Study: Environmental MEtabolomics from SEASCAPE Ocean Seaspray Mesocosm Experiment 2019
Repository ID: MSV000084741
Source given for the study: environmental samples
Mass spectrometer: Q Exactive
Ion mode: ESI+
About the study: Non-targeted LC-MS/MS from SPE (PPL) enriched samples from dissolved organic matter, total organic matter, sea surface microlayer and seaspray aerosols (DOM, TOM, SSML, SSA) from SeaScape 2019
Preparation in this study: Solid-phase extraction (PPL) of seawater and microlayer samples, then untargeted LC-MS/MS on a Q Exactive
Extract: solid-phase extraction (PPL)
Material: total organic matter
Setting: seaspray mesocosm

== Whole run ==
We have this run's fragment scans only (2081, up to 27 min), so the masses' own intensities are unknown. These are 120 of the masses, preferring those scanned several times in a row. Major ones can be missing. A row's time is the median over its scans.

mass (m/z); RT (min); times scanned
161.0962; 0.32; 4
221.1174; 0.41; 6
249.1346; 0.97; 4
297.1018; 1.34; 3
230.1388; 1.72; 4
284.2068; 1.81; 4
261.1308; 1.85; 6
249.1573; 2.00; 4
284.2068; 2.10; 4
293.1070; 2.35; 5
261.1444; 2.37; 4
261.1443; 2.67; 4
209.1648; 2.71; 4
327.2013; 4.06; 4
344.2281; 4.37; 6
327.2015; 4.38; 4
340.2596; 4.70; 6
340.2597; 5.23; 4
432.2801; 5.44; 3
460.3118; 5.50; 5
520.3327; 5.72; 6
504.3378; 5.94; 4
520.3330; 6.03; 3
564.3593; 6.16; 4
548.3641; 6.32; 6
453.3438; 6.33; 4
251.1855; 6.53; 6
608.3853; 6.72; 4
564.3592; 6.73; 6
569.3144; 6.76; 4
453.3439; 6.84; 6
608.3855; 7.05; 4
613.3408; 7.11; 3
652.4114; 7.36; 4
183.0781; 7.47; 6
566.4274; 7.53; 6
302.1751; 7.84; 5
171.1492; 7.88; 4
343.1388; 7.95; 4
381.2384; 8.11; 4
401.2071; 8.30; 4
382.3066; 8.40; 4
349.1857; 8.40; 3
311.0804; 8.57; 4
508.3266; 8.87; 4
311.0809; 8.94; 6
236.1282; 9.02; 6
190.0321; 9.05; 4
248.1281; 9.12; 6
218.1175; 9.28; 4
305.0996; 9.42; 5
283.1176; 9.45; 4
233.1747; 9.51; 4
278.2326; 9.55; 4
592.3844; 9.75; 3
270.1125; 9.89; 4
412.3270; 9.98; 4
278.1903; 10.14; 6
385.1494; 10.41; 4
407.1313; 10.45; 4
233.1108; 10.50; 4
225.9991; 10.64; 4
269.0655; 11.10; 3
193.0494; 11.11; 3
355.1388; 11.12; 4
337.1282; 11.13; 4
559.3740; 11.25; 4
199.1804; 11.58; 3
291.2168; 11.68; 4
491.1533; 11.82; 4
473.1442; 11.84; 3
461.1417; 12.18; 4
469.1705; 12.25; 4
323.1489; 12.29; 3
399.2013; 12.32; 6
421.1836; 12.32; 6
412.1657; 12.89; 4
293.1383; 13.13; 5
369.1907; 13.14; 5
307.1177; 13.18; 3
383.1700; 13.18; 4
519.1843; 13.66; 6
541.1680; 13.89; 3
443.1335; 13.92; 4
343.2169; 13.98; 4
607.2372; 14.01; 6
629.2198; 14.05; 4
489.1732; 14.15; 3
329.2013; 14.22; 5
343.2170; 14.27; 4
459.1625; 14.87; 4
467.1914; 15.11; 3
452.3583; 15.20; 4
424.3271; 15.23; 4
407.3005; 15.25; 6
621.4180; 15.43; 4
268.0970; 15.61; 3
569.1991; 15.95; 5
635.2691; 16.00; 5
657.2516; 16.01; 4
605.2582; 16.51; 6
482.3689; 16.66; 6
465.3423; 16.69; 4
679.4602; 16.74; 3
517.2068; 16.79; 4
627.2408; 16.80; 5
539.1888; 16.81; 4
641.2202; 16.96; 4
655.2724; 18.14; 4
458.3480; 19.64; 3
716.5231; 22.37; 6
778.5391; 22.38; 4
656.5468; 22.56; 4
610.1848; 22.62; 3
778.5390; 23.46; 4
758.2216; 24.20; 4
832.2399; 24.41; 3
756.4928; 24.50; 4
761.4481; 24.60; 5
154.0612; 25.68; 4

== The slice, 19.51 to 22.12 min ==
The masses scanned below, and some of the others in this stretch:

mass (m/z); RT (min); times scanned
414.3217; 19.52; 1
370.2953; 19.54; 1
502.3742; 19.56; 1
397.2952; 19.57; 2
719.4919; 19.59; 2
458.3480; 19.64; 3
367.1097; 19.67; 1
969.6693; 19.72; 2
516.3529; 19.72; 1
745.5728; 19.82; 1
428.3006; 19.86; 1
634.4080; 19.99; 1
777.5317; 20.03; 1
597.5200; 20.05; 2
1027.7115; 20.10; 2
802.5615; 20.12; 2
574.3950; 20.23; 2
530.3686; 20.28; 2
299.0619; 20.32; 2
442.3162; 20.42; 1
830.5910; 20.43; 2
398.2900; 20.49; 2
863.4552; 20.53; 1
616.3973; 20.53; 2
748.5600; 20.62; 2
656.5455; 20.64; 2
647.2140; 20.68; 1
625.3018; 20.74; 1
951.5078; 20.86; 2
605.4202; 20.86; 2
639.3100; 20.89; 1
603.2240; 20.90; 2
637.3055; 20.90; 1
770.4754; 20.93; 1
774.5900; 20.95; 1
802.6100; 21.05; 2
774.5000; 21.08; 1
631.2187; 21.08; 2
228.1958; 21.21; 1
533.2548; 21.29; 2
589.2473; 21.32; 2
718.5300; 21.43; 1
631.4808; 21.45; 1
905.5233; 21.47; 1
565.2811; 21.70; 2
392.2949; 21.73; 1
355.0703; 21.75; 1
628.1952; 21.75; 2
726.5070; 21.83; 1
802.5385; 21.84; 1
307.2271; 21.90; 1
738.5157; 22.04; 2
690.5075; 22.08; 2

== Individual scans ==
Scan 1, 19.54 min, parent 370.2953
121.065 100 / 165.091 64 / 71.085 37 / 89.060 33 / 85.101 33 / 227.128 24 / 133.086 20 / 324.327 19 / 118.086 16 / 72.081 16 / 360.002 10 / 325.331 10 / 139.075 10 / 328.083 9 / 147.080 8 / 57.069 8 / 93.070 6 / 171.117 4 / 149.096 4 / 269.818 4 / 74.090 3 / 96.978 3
Likely formula C21H36O4 ([M+NH4]+, ion C21H40NO4+). (p = 0.93).
Structure candidates for C21H36O4 [M+NH4]+, most likely first: CCCCCCC(C)(C)c1ccc(OCCOCCOCCO)cc1 0.29 | not listed 0.71
Peak assignments: 227.128 C12H19O4+ | 165.091 C10H13O2+ | 147.080 C10H11O+ | 139.075 C8H11O2+ | 121.065 C8H9O+ | 93.070 C7H9+ | 85.101 C6H13+ | 71.085 C5H11+ | 57.069 C4H9+

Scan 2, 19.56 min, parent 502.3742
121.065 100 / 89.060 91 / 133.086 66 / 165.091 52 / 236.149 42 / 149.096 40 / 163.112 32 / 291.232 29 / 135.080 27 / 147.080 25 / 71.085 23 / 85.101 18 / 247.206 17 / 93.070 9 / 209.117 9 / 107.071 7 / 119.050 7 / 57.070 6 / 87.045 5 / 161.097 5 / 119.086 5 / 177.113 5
Composition C27H52NO7+; not identified further. (p = 1.00).
Peak assignments: 247.206 C17H27O+ | 236.149 C10H22NO5+ | 209.117 C12H17O3+ | 165.091 C10H13O2+ | 163.112 C11H15O+ | 161.097 C11H13O+ | 149.096 C10H13O+ | 147.080 C10H11O+ | 135.080 C9H11O+ | 121.065 C8H9O+ | 119.086 C9H11+ | 119.050 C8H7O+ | 107.071 C4H11O3+ | 93.070 C7H9+ | 87.045 C4H7O2+ | 85.101 C6H13+ | 71.085 C5H11+ | 57.070 C4H9+

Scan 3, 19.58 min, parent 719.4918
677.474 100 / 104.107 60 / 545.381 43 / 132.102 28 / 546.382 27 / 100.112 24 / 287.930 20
Ion formula probably C36H72NaO12+. This ion alone may not settle the call.

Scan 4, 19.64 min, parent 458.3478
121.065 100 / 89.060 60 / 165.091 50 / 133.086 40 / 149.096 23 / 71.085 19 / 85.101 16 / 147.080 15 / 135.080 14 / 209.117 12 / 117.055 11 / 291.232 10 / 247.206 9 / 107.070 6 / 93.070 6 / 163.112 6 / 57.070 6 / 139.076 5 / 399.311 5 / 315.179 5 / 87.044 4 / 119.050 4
Tentatively CCCCCCCCCc1ccc(OCCOCCOCCOCCOCCO)cc1 or a related isomer (C25H44O6, [M+NH4]+). (p = 0.51).
Structure candidates for C25H44O6 [M+NH4]+, most likely first: CCCCCCCCCc1ccc(OCCOCCOCCOCCOCCO)cc1 0.17 | CCCCCCC(C)(C)c1ccc(OCCOCCOCCOCCOCCO)cc1 0.13 | not listed 0.70
Peak assignments: 399.311 C23H43O5+ (C2H5NO lost) | 247.206 C17H27O+ | 209.117 C12H17O3+ | 165.091 C10H13O2+ | 163.112 C11H15O+ | 149.096 C10H13O+ | 147.080 C10H11O+ | 139.076 C8H11O2+ | 135.080 C9H11O+ | 121.065 C8H9O+ | 119.050 C8H7O+ | 117.055 C5H9O3+ | 107.070 C4H11O3+ | 93.070 C7H9+ | 87.044 C4H7O2+ | 85.101 C6H13+ | 71.085 C5H11+ | 57.070 C4H9+

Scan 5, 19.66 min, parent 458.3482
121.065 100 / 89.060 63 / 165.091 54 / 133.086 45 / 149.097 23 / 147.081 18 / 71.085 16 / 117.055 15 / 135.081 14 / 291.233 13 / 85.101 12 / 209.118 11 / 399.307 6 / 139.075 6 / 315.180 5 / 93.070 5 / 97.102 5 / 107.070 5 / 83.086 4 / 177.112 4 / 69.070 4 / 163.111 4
Tentatively CCCCCCCCCc1ccc(OCCOCCOCCOCCOCCO)cc1 or a related isomer (C25H44O6, [M+NH4]+). (p = 0.51).
Structure candidates for C25H44O6 [M+NH4]+, most likely first: CCCCCCCCCc1ccc(OCCOCCOCCOCCOCCO)cc1 0.17 | CCCCCCC(C)(C)c1ccc(OCCOCCOCCOCCOCCO)cc1 0.13 | not listed 0.70
Peak assignments: 315.180 C16H27O6+ | 209.118 C12H17O3+ | 165.091 C10H13O2+ | 149.097 C10H13O+ | 147.081 C10H11O+ | 139.075 C8H11O2+ | 135.081 C9H11O+ | 121.065 C8H9O+ | 117.055 C5H9O3+ | 107.070 C4H11O3+ | 97.102 C7H13+ | 93.070 C7H9+ | 85.101 C6H13+ | 83.086 C6H11+ | 71.085 C5H11+ | 69.070 C5H9+

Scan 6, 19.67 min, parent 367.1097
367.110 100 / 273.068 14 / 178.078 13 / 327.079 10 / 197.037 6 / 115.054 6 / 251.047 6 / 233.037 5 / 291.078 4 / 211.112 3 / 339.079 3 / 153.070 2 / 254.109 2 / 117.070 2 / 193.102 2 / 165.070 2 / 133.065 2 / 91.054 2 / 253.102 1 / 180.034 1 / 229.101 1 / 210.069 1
Likely formula C21H19O4P ([M+H]+, ion C21H20O4P+). (p = 0.94).
Structure candidates for C21H19O4P [M+H]+, most likely first: diphenyl (4-prop-1-en-2-ylphenyl) phosphate, C=C(C)c1ccc(OP(=O)(Oc2ccccc2)Oc2ccccc2)cc1 0.08 | CC=Cc1ccc(OP(=O)(Oc2ccccc2)Oc2ccccc2)cc1 (in silico) 0.04 | diphenyl (2-prop-2-enylphenyl) phosphate, C=CCc1ccccc1OP(=O)(Oc1ccccc1)Oc1ccccc1 0.03 | not listed 0.85
Peak assignments: 367.110 C21H20O4P+ precursor | 339.079 C19H16O4P+ (C2H4 lost) | 327.079 C18H16O4P+ (C3H4 lost) | 291.078 C15H16O4P+ (C6H4 lost) | 273.068 C15H14O3P+ (C6H6O lost) | 254.109 C20H14+• | 253.102 C20H13+ | 251.047 C12H12O4P+ | 233.037 C12H10O3P+ | 229.101 C18H13+ | 211.112 C15H15O+ | 197.037 C9H10O3P+ | 193.102 C15H13+ | 178.078 C14H10+• | 165.070 C13H9+ | 153.070 C12H9+ | 133.065 C9H9O+ | 117.070 C9H9+ | 115.054 C9H7+ | 91.054 C7H7+

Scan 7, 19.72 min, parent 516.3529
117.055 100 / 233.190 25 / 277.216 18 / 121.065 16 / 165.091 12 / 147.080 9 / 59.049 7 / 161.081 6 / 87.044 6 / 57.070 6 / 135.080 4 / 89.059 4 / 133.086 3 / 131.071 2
Likely formula C27H46O8 ([M+NH4]+, ion C27H50NO8+). (p = 0.99).
Structure candidates for C27H46O8 [M+NH4]+, most likely first: COC(=O)COCCOCCOCCOCCOCCOc1ccc(C(C)(C)CC(C)(C)C)cc1 (in silico) 0.23 | not listed 0.77
Peak assignments: 277.216 C18H29O2+ | 233.190 C16H25O+ | 165.091 C10H13O2+ | 161.081 C7H13O4+ | 147.080 C10H11O+ | 135.080 C9H11O+ | 121.065 C8H9O+ | 117.055 C5H9O3+ | 87.044 C4H7O2+ | 59.049 C3H7O+ | 57.070 C4H9+

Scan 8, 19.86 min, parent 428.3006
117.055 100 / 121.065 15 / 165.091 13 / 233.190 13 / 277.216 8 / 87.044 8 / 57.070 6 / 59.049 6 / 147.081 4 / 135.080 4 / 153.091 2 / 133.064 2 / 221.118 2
Likely formula C23H38O6 ([M+NH4]+, ion C23H42NO6+). (p = 0.98). Class: Benzene and substituted derivatives.
Structure candidates for C23H38O6 [M+NH4]+, most likely first: COC(=O)COCCOCCOCCOc1ccc(C(C)(C)CC(C)(C)C)cc1 (in silico) 0.20 | CCCCCCCCc1ccc(OCCOCCOCCOCC(=O)OC)cc1 0.04 | not listed 0.76
Peak assignments: 277.216 C18H29O2+ | 233.190 C16H25O+ | 165.091 C10H13O2+ | 121.065 C8H9O+ | 117.055 C5H9O3+ | 87.044 C4H7O2+ | 59.049 C3H7O+ | 57.070 C4H9+

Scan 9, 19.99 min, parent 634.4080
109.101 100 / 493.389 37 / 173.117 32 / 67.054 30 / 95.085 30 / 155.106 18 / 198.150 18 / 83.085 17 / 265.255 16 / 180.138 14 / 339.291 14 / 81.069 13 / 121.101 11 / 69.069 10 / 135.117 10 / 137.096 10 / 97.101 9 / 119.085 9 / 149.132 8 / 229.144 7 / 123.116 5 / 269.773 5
Ion formula probably C32H61NO9P+.
Peak assignments: 493.389 C30H53O5+ | 229.144 C12H21O4+ | 198.150 C11H20NO2+ | 180.138 C11H18NO+ | 173.117 C9H17O3+ | 155.106 C9H15O2+ | 149.132 C11H17+ | 137.096 C9H13O+ | 135.117 C10H15+ | 123.116 C9H15+ | 121.101 C9H13+ | 119.085 C9H11+ | 109.101 C8H13+ | 97.101 C7H13+ | 95.085 C7H11+ | 83.085 C6H11+ | 81.069 C6H9+ | 69.069 C5H9+ | 67.054 C5H7+

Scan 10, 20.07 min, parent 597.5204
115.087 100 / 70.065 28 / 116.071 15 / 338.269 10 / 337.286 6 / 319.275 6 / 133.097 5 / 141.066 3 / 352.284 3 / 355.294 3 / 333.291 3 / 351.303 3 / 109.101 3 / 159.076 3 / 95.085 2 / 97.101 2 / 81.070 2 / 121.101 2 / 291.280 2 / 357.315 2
Likely formula C35H68N2O5 ([M+H]+, ion C35H69N2O5+). (p = 0.99). Class: Carboxylic acids and derivatives.
Structure candidates for C35H68N2O5 [M+H]+, most likely first: CCCCCCCCCCCCC(CC(=O)NC(CCCN)C(=O)O)OC(=O)CCCCCCCCCCCC(C)C (in silico) 0.10 | CC(C)CCCCCCCCCCCC(=O)OC(CCCCCCCCCC(C)C)CC(=O)NC(CCCN)C(=O)O (in silico) 0.05 | CCCCCCCCCCCCCCC(=O)OC(CCCCCCC)CCCCCCC(=O)NC(CCCN)C(=O)O 0.03 | 5-amino-2-(9-undecanoyloxynonadecanoylamino)pentanoic acid, CCCCCCCCCCC(=O)OC(CCCCCCCCCC)CCCCCCCC(=O)NC(CCCN)C(=O)O 0.03 | not listed 0.79
Peak assignments: 338.269 C20H36NO3+ | 337.286 C20H37N2O2+ | 319.275 C20H35N2O+ | 133.097 C5H13N2O2+ | 116.071 C5H10NO2+ | 115.087 C5H11N2O+ | 70.065 C4H8N+

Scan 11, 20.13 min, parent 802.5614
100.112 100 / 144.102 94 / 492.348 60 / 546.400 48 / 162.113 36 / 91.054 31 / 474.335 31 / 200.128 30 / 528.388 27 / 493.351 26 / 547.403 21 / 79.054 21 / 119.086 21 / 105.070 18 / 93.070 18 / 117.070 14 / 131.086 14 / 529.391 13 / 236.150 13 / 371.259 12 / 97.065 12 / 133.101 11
DGTS 40:11, C50H75NO7, [M+H]+; DGTS or DGTA betaine lipid by its class-specific fragments. Sum composition; the individual chains are not resolved.
Peak assignments: 492.348 C32H46NO3+ | 474.335 C32H44NO2+ | 371.259 C24H35O3+ | 236.150 C10H22NO5+ | 200.128 C10H18NO3+ | 162.113 C7H16NO3+ | 144.102 C7H14NO2+ | 133.101 C10H13+ | 131.086 C10H11+ | 119.086 C9H11+ | 117.070 C9H9+ | 105.070 C8H9+ | 100.112 C6H14N+ | 97.065 C6H9O+ | 93.070 C7H9+ | 91.054 C7H7+ | 79.054 C6H7+

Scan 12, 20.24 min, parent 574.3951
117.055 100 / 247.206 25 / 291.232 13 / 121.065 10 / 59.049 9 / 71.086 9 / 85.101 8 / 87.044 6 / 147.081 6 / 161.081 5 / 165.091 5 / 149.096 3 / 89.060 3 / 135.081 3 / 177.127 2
Tentatively CCCCCCCCCc1ccc(OCCOCCOCCOCCOCCOCCOCC(=O)OC)cc1 or a related isomer (C30H52O9, [M+NH4]+). (p = 0.53).
Structure candidates for C30H52O9 [M+NH4]+, most likely first: CCCCCCCCCc1ccc(OCCOCCOCCOCCOCCOCCOCC(=O)OC)cc1 0.41 | CCCCCCCCCc1ccc(OCCOCCOCCOCCOCCOCCOCCC(=O)O)cc1 0.19 | not listed 0.40
Peak assignments: 291.232 C19H31O2+ | 247.206 C17H27O+ | 165.091 C10H13O2+ | 161.081 C7H13O4+ | 147.081 C10H11O+ | 121.065 C8H9O+ | 117.055 C5H9O3+ | 87.044 C4H7O2+ | 85.101 C6H13+ | 71.086 C5H11+ | 59.049 C3H7O+

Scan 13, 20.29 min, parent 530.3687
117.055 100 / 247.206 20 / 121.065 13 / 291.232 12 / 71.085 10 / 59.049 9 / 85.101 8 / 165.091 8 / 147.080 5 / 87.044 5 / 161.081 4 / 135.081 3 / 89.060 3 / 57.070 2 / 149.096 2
Tentatively CCCCCCCCCc1ccc(OCCOCCOCCOCCOCCOCC(=O)OC)cc1 or a related isomer (C28H48O8, [M+NH4]+). (p = 0.51).
Structure candidates for C28H48O8 [M+NH4]+, most likely first: CCCCCCCCCc1ccc(OCCOCCOCCOCCOCCOCC(=O)OC)cc1 0.27 | CCCCCCC(C)(C)c1ccc(OCCOCCOCCOCCOCCOCC(=O)OC)cc1 (in silico) 0.09 | not listed 0.64
Peak assignments: 291.232 C19H31O2+ | 247.206 C17H27O+ | 165.091 C10H13O2+ | 161.081 C7H13O4+ | 147.080 C10H11O+ | 121.065 C8H9O+ | 117.055 C5H9O3+ | 87.044 C4H7O2+ | 85.101 C6H13+ | 71.085 C5H11+ | 59.049 C3H7O+

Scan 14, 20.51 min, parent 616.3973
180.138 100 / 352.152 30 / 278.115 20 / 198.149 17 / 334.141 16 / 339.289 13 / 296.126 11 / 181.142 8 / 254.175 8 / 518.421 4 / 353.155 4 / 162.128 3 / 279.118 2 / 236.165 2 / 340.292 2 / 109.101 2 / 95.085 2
Formula only (level 4): ion C32H59NO8P+; adduct uncertain.
Peak assignments: 352.152 C14H27NO7P+ | 339.289 C21H39O3+ | 334.141 C14H25NO6P+ | 296.126 C11H23NO6P+ | 278.115 C11H21NO5P+ | 254.175 C14H24NO3+ | 198.149 C11H20NO2+ | 180.138 C11H18NO+

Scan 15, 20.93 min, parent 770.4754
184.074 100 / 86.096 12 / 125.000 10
[M+H]+ of PC 36:10, C44H68NO8P (rule-based lipid annotation). Only the total of carbons and double bonds is known.
Peak assignments: 184.074 C5H15NO4P+ | 125.000 C2H6O4P+ | 86.096 C5H12N+

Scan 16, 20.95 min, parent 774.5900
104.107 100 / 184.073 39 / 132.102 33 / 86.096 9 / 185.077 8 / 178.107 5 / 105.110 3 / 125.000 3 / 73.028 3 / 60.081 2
By mass alone: 132.102 C6H14NO2+, 104.107 C5H14NO+, 86.096 C5H12N+. Possible markers: 104.107 (choline).

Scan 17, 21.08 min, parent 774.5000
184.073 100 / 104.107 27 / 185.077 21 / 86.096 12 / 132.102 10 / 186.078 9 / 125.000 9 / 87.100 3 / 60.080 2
By mass alone: 132.102 C6H14NO2+, 104.107 C5H14NO+, 86.096 C5H12N+. Possible markers: 104.107 (choline).

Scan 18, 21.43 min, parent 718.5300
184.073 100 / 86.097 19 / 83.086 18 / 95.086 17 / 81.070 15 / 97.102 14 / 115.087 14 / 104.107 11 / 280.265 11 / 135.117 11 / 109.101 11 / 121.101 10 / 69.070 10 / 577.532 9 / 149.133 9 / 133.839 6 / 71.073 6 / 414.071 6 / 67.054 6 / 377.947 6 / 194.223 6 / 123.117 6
By mass alone: 149.133 C11H17+, 121.101 C9H13+, 109.101 C8H13+, 104.107 C5H14NO+, 97.102 C7H13+, 95.086 C7H11+, 86.097 C5H12N+, 83.086 C6H11+, 81.070 C6H9+, 69.070 C5H9+, 67.054 C5H7+. Tentative formulas, best first: C39H78NO6P2+ 0.35.

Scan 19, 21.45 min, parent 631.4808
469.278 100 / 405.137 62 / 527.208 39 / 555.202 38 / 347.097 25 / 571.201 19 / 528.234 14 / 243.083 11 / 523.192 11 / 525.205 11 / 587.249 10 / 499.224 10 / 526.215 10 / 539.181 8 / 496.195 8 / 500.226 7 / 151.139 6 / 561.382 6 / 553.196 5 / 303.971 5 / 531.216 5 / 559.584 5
Composition C34H68N2O6P+; not identified further. A better scan would help confirm this. Much of the strong signal is not assigned to this ion.

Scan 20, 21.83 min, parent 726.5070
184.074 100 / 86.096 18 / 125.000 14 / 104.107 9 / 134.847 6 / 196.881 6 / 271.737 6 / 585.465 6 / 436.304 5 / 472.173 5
phosphatidylcholine; PC 32:4; C40H72NO8P; [M+H]+.
Peak assignments: 585.465 C34H66O5P+ | 184.074 C5H15NO4P+ | 125.000 C2H6O4P+ | 104.107 C5H14NO+ | 86.096 C5H12N+

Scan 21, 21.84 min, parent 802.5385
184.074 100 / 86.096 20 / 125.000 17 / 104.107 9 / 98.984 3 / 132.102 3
Lipid: PC 38:8 (C46H76NO8P, [M+H]+).
Peak assignments: 184.074 C5H15NO4P+ | 125.000 C2H6O4P+ | 104.107 C5H14NO+ | 86.096 C5H12N+

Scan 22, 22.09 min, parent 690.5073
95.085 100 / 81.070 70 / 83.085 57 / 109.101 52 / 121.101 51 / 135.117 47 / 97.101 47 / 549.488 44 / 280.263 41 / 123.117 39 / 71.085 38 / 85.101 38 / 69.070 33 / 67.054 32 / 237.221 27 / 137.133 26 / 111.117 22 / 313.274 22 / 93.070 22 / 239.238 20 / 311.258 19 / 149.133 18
Composition C37H73NO8P+; not identified further. (p = 1.00).
Peak assignments: 549.488 C35H65O4+ | 313.274 C19H37O3+ | 311.258 C19H35O3+ | 280.263 C18H34NO+ | 239.238 C16H31O+ | 237.221 C16H29O+ | 149.133 C11H17+ | 137.133 C10H17+ | 135.117 C10H15+ | 123.117 C9H15+ | 121.101 C9H13+ | 111.117 C8H15+ | 109.101 C8H13+ | 97.101 C7H13+ | 95.085 C7H11+ | 93.070 C7H9+ | 85.101 C6H13+ | 83.085 C6H11+ | 81.070 C6H9+ | 71.085 C5H11+ | 69.070 C5H9+ | 67.054 C5H7+

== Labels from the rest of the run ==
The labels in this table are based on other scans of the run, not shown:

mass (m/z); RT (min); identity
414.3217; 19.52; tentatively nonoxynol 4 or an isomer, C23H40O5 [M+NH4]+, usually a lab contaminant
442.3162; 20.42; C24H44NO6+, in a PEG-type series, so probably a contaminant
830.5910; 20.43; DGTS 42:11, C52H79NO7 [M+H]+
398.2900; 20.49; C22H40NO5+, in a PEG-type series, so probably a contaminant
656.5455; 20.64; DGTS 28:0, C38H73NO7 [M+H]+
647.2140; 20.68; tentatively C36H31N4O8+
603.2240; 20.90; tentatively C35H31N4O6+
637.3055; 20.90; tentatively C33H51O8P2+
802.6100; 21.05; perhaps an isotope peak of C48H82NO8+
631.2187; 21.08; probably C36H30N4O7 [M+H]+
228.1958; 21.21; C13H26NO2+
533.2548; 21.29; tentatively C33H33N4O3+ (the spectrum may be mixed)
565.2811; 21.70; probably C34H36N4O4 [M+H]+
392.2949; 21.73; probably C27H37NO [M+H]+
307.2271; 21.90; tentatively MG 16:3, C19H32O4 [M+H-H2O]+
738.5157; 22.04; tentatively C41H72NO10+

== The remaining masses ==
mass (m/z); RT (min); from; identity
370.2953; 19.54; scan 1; probably C21H36O4 [M+NH4]+, in a PEG-type series, so probably a contaminant
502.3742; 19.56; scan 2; C27H52NO7+, in a PEG-type series, so probably a contaminant
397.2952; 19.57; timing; probably [M+H]+ of the molecule that gives 414.3217 (tentatively nonoxynol 4 or an isomer), usually a lab contaminant
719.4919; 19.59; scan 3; tentatively C36H72NaO12+
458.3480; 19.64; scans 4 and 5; tentatively CCCCCCCCCc1ccc(OCCOCCOCCOCCOCCO)cc1 or an isomer, C25H44O6 [M+NH4]+, usually a lab contaminant
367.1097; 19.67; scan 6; probably C21H19O4P [M+H]+
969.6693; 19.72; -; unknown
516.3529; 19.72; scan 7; probably C27H46O8 [M+NH4]+
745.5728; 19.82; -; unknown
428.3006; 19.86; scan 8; probably C23H38O6 [M+NH4]+
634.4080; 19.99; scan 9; tentatively C32H61NO9P+
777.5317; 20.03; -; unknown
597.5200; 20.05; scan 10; probably C35H68N2O5 [M+H]+
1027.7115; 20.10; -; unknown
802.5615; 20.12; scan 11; DGTS 40:11, C50H75NO7 [M+H]+
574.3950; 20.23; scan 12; tentatively CCCCCCCCCc1ccc(OCCOCCOCCOCCOCCOCCOCC(=O)OC)cc1 or an isomer, C30H52O9 [M+NH4]+, usually a lab contaminant
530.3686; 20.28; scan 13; tentatively CCCCCCCCCc1ccc(OCCOCCOCCOCCOCCOCC(=O)OC)cc1 or an isomer, C28H48O8 [M+NH4]+, usually a lab contaminant
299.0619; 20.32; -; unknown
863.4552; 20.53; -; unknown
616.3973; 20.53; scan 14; C32H59NO8P+
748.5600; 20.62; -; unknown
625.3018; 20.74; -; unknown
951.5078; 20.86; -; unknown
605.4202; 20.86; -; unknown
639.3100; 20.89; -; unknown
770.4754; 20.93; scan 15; PC 36:10, C44H68NO8P [M+H]+
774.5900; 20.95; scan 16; unknown
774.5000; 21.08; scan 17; unknown
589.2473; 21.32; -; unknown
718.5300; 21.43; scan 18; unknown
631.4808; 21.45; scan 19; probably C34H68N2O6P+ (the spectrum may be mixed)
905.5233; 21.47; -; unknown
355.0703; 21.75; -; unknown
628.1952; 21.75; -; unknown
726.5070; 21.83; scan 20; PC 32:4, C40H72NO8P [M+H]+
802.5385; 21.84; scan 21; PC 38:8, C46H76NO8P [M+H]+
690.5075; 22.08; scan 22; C37H73NO8P+

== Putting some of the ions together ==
- At 19.52 min, 2 masses probably come from one molecule, tentatively nonoxynol 4 or an isomer (C23H40O5), usually a lab contaminant: 414.3217 [M+NH4]+ and 397.2952 [M+H]+.